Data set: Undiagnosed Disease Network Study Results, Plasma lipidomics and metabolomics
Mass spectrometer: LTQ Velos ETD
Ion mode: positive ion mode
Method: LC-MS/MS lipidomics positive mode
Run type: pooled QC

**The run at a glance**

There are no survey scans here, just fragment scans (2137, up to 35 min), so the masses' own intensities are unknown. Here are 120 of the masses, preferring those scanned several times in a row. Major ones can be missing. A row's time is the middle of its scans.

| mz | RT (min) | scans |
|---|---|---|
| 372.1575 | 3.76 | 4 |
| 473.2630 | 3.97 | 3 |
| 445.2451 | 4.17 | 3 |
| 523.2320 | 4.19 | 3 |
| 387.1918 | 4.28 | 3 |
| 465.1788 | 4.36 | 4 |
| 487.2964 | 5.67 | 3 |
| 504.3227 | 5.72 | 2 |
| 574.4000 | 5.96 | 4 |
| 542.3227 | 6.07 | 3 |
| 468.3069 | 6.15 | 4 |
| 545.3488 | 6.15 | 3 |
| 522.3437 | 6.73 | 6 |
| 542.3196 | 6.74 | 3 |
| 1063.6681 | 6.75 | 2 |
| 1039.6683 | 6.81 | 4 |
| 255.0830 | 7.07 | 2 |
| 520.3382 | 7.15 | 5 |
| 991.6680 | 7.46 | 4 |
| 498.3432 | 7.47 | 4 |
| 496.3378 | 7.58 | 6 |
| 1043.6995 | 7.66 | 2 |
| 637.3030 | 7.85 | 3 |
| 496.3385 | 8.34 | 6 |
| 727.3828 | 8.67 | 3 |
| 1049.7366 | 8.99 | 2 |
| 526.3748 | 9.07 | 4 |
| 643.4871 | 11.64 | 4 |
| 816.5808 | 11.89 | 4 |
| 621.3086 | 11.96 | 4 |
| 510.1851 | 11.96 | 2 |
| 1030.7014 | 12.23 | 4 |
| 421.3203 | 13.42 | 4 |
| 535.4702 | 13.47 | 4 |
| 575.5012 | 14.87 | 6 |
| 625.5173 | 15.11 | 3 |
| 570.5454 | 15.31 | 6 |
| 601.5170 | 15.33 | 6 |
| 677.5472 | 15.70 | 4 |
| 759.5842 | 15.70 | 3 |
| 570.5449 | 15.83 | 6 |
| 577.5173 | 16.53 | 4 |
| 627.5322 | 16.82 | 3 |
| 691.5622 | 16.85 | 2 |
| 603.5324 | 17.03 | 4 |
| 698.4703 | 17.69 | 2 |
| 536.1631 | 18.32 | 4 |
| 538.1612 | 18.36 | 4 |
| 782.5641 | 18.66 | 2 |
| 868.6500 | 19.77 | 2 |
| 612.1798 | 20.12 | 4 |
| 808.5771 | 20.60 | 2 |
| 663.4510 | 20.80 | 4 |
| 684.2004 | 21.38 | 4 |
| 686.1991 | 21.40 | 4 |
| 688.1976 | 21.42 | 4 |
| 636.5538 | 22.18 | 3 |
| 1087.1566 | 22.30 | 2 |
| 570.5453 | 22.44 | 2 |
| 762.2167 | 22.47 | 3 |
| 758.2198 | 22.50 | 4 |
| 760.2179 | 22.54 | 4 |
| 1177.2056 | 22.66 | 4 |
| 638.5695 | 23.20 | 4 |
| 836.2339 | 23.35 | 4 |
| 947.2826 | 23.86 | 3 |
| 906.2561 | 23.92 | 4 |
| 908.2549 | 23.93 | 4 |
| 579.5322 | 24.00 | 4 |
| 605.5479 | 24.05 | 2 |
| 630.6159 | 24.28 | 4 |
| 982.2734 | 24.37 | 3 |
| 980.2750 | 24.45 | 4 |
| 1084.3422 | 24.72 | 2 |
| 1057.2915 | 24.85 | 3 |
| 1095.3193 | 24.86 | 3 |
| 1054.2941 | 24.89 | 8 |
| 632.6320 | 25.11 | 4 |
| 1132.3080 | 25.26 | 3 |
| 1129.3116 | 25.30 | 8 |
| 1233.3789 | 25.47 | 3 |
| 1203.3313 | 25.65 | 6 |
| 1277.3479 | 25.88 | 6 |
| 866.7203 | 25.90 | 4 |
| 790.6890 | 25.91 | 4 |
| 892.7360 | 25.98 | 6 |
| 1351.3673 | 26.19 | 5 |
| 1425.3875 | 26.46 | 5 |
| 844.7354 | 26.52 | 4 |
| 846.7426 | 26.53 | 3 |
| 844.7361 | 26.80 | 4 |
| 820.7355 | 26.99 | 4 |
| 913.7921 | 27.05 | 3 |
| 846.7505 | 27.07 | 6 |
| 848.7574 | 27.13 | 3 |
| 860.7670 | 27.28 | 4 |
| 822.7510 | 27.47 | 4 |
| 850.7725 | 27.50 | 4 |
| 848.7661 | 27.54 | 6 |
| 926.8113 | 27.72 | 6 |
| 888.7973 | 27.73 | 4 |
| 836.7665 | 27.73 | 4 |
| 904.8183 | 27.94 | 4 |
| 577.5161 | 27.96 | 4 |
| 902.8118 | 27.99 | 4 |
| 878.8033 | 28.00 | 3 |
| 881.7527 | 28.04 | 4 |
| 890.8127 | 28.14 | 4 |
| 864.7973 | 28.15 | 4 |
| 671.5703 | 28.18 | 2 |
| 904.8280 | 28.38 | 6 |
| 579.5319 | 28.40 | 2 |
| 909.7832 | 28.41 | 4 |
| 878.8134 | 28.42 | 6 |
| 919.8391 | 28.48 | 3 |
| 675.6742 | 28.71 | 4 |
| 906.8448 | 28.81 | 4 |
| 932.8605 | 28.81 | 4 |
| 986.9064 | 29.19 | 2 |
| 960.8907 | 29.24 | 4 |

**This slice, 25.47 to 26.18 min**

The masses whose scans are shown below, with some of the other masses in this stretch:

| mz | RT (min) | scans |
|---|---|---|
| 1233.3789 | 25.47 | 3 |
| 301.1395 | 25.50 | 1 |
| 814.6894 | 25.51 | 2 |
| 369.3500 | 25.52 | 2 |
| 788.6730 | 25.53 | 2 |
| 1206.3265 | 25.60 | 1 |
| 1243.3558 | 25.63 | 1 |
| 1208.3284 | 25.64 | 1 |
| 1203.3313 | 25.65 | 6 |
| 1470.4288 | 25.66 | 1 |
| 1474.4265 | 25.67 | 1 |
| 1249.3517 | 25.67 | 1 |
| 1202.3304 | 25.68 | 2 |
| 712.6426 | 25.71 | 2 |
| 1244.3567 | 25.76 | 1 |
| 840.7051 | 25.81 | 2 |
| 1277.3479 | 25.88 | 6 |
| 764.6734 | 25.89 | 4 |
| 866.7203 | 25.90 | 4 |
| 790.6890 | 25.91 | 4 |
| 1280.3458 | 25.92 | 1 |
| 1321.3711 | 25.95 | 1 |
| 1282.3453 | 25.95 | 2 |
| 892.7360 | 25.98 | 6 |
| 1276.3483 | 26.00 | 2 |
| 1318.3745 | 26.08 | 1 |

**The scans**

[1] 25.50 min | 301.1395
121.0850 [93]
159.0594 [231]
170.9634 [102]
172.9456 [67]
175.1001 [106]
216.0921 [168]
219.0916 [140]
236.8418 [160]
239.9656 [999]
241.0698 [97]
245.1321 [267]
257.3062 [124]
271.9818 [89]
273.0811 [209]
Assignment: Ion formula probably C16H22NaO4+. A better scan would help confirm this.

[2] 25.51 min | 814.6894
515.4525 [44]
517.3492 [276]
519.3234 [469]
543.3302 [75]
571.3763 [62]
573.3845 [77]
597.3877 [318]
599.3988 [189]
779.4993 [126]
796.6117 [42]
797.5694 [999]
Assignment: Ion formula probably C51H92NO6+. Much of the strong signal is not assigned to this ion.

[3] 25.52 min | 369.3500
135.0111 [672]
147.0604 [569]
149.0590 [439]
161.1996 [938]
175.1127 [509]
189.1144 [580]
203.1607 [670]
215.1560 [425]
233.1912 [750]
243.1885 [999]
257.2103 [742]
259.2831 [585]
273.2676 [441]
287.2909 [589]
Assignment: The ion is C27H45+. A better scan would help confirm this. Much of the strong signal is not assigned to this ion.

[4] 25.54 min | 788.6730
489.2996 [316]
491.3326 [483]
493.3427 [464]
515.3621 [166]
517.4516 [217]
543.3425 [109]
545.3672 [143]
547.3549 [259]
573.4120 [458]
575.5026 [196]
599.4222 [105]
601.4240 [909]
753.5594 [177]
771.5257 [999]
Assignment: Ion formula probably C49H90NO6+. Much of the strong signal is not assigned to this ion.

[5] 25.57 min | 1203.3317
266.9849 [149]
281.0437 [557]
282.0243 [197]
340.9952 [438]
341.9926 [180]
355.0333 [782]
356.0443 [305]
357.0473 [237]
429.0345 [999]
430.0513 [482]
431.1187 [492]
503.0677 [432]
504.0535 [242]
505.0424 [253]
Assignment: Likely siloxane background ion. A better scan would help confirm this.

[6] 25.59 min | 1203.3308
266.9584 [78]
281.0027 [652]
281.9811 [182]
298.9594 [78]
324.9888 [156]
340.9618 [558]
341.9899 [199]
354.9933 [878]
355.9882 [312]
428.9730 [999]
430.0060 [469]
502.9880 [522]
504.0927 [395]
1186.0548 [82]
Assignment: Likely siloxane background ion. A better scan would help confirm this.

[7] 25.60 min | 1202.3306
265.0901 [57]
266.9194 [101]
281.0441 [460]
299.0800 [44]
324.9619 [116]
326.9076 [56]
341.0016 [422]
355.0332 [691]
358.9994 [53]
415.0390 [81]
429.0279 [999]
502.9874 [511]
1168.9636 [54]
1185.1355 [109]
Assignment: Likely siloxane background ion. A better scan would help confirm this.

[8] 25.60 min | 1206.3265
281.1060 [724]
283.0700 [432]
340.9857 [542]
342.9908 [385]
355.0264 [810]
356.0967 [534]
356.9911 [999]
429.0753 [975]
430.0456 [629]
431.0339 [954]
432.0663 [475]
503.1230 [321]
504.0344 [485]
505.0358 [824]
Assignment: Likely siloxane background ion. A better scan would help confirm this.

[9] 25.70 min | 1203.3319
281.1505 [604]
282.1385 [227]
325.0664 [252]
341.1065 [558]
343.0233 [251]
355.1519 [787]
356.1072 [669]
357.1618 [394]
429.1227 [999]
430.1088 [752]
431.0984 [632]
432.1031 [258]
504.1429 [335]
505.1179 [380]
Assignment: Likely siloxane background ion. A better scan would help confirm this.

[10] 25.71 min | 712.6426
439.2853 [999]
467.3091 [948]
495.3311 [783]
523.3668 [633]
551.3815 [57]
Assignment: Ion formula probably C43H86NO6+. Much of the strong signal is not assigned to this ion.

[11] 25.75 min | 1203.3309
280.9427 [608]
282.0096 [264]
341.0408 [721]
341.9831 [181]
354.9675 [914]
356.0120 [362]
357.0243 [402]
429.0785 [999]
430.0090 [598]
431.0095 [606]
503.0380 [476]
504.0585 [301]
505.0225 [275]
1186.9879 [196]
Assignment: Likely siloxane background ion. A better scan would help confirm this.

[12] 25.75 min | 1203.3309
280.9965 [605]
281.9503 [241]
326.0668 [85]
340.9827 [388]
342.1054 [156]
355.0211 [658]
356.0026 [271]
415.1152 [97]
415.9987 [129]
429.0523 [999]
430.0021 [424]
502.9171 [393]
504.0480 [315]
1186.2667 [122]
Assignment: Likely siloxane background ion. A better scan would help confirm this.

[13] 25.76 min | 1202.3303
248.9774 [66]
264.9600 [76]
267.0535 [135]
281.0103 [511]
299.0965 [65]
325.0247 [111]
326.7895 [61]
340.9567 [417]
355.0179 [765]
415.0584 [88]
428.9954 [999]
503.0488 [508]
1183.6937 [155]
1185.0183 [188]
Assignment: Likely siloxane background ion. A better scan would help confirm this.

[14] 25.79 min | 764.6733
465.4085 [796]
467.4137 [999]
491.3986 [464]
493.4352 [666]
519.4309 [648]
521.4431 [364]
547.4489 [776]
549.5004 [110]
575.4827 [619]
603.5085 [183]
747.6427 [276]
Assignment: The ion is C47H90NO6+.

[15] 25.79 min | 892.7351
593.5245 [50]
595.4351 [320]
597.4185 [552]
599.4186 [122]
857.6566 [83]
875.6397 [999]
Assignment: Ion formula probably C57H98NO6+. A better scan would help confirm this.

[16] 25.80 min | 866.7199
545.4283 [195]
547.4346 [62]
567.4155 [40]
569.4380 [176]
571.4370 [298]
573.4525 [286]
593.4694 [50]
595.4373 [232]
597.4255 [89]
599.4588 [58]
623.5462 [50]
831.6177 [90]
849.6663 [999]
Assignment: Ion formula probably C55H96NO6+. A better scan would help confirm this. Much of the strong signal is not assigned to this ion.

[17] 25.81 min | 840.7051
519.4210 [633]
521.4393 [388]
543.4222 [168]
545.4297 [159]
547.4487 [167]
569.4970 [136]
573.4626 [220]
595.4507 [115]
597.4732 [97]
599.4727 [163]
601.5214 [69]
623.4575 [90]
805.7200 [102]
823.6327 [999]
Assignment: Ion formula probably C53H94NO6+. Much of the strong signal is not assigned to this ion.

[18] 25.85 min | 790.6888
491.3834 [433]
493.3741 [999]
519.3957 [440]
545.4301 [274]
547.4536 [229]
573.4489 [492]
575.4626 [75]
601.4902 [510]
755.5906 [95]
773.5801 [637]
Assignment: Ion formula probably C49H92NO6+. Much of the strong signal is not assigned to this ion.

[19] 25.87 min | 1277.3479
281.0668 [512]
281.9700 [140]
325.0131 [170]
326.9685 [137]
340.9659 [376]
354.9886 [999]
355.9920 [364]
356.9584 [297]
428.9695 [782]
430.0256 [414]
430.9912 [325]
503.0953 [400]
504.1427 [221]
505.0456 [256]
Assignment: Likely siloxane background ion. A better scan would help confirm this.

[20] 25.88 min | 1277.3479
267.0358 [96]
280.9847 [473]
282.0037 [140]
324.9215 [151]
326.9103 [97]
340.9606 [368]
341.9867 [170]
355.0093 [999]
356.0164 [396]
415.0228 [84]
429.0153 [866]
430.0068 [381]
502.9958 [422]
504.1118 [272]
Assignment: Likely siloxane background ion. A better scan would help confirm this.

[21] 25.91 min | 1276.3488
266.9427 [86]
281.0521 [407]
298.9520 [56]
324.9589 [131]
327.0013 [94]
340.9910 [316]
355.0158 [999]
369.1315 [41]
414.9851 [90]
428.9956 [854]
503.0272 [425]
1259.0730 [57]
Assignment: Likely siloxane background ion. A better scan would help confirm this.

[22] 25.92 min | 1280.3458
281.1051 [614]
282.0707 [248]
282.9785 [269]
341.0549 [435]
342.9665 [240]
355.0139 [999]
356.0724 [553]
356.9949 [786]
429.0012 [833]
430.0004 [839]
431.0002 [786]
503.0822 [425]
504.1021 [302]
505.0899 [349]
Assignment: Likely siloxane background ion. A better scan would help confirm this.

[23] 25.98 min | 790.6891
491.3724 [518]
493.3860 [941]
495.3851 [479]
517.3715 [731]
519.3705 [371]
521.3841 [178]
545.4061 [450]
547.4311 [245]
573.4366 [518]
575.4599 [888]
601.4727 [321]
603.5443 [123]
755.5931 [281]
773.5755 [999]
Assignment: Ion formula probably C49H92NO6+. Much of the strong signal is not assigned to this ion.

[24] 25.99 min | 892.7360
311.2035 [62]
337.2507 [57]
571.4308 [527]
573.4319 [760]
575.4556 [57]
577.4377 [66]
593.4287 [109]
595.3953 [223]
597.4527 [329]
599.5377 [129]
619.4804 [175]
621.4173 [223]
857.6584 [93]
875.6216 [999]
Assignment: Ion formula probably C57H98NO6+. Much of the strong signal is not assigned to this ion.

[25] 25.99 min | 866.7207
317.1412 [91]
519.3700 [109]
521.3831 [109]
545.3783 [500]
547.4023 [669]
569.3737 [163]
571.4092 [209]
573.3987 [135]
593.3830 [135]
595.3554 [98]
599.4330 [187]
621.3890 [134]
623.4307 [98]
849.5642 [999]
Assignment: Ion formula probably C55H96NO6+.

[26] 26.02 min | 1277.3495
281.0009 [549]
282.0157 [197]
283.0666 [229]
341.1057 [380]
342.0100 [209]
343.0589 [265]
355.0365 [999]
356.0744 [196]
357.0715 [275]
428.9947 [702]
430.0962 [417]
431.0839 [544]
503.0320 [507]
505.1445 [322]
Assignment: Likely siloxane background ion. A better scan would help confirm this.

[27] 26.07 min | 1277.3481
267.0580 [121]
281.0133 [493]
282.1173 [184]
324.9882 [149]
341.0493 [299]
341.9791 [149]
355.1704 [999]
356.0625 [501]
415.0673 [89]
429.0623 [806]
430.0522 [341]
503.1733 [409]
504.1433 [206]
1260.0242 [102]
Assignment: Likely siloxane background ion. A better scan would help confirm this.

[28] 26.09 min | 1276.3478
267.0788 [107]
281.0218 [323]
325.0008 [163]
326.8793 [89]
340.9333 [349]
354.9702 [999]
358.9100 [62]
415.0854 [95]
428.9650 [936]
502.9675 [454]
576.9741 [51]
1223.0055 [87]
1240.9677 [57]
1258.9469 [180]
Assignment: Likely siloxane background ion. A better scan would help confirm this.

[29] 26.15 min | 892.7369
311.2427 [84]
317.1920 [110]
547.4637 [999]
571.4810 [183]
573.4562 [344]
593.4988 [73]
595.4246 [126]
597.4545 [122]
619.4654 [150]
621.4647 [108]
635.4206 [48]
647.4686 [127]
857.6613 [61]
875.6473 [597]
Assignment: Ion formula probably C57H98NO6+.

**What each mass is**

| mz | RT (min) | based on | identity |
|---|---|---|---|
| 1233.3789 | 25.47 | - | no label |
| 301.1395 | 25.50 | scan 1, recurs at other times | tentatively C16H22NaO4+ (perhaps background, or a peak's tail) |
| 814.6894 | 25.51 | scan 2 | tentatively C51H92NO6+ (the spectrum may be mixed) |
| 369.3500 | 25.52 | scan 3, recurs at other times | probably C27H45+ (the spectrum may be mixed) (perhaps background, or a peak's tail) |
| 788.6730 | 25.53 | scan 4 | tentatively C49H90NO6+ (the spectrum may be mixed) |
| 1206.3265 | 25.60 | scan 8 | probably a siloxane background ion |
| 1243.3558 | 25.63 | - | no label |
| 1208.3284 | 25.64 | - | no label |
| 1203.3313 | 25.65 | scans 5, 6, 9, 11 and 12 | probably a siloxane background ion |
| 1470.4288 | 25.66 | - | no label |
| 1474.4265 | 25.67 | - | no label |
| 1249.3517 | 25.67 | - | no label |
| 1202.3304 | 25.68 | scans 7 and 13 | probably a siloxane background ion |
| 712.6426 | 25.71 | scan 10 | tentatively C43H86NO6+ (the spectrum may be mixed) |
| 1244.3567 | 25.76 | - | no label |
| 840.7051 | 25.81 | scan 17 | tentatively C53H94NO6+ (the spectrum may be mixed) |
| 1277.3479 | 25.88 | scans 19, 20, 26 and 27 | probably a siloxane background ion |
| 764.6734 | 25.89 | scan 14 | probably C47H90NO6+ |
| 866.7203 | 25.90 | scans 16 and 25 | tentatively C55H96NO6+ (the spectrum may be mixed) |
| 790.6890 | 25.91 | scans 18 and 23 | tentatively C49H92NO6+ (the spectrum may be mixed) |
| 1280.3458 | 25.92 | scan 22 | probably a siloxane background ion |
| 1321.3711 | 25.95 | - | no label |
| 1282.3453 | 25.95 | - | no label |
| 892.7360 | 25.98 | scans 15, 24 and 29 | tentatively C57H98NO6+ |
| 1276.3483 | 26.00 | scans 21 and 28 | probably a siloxane background ion |
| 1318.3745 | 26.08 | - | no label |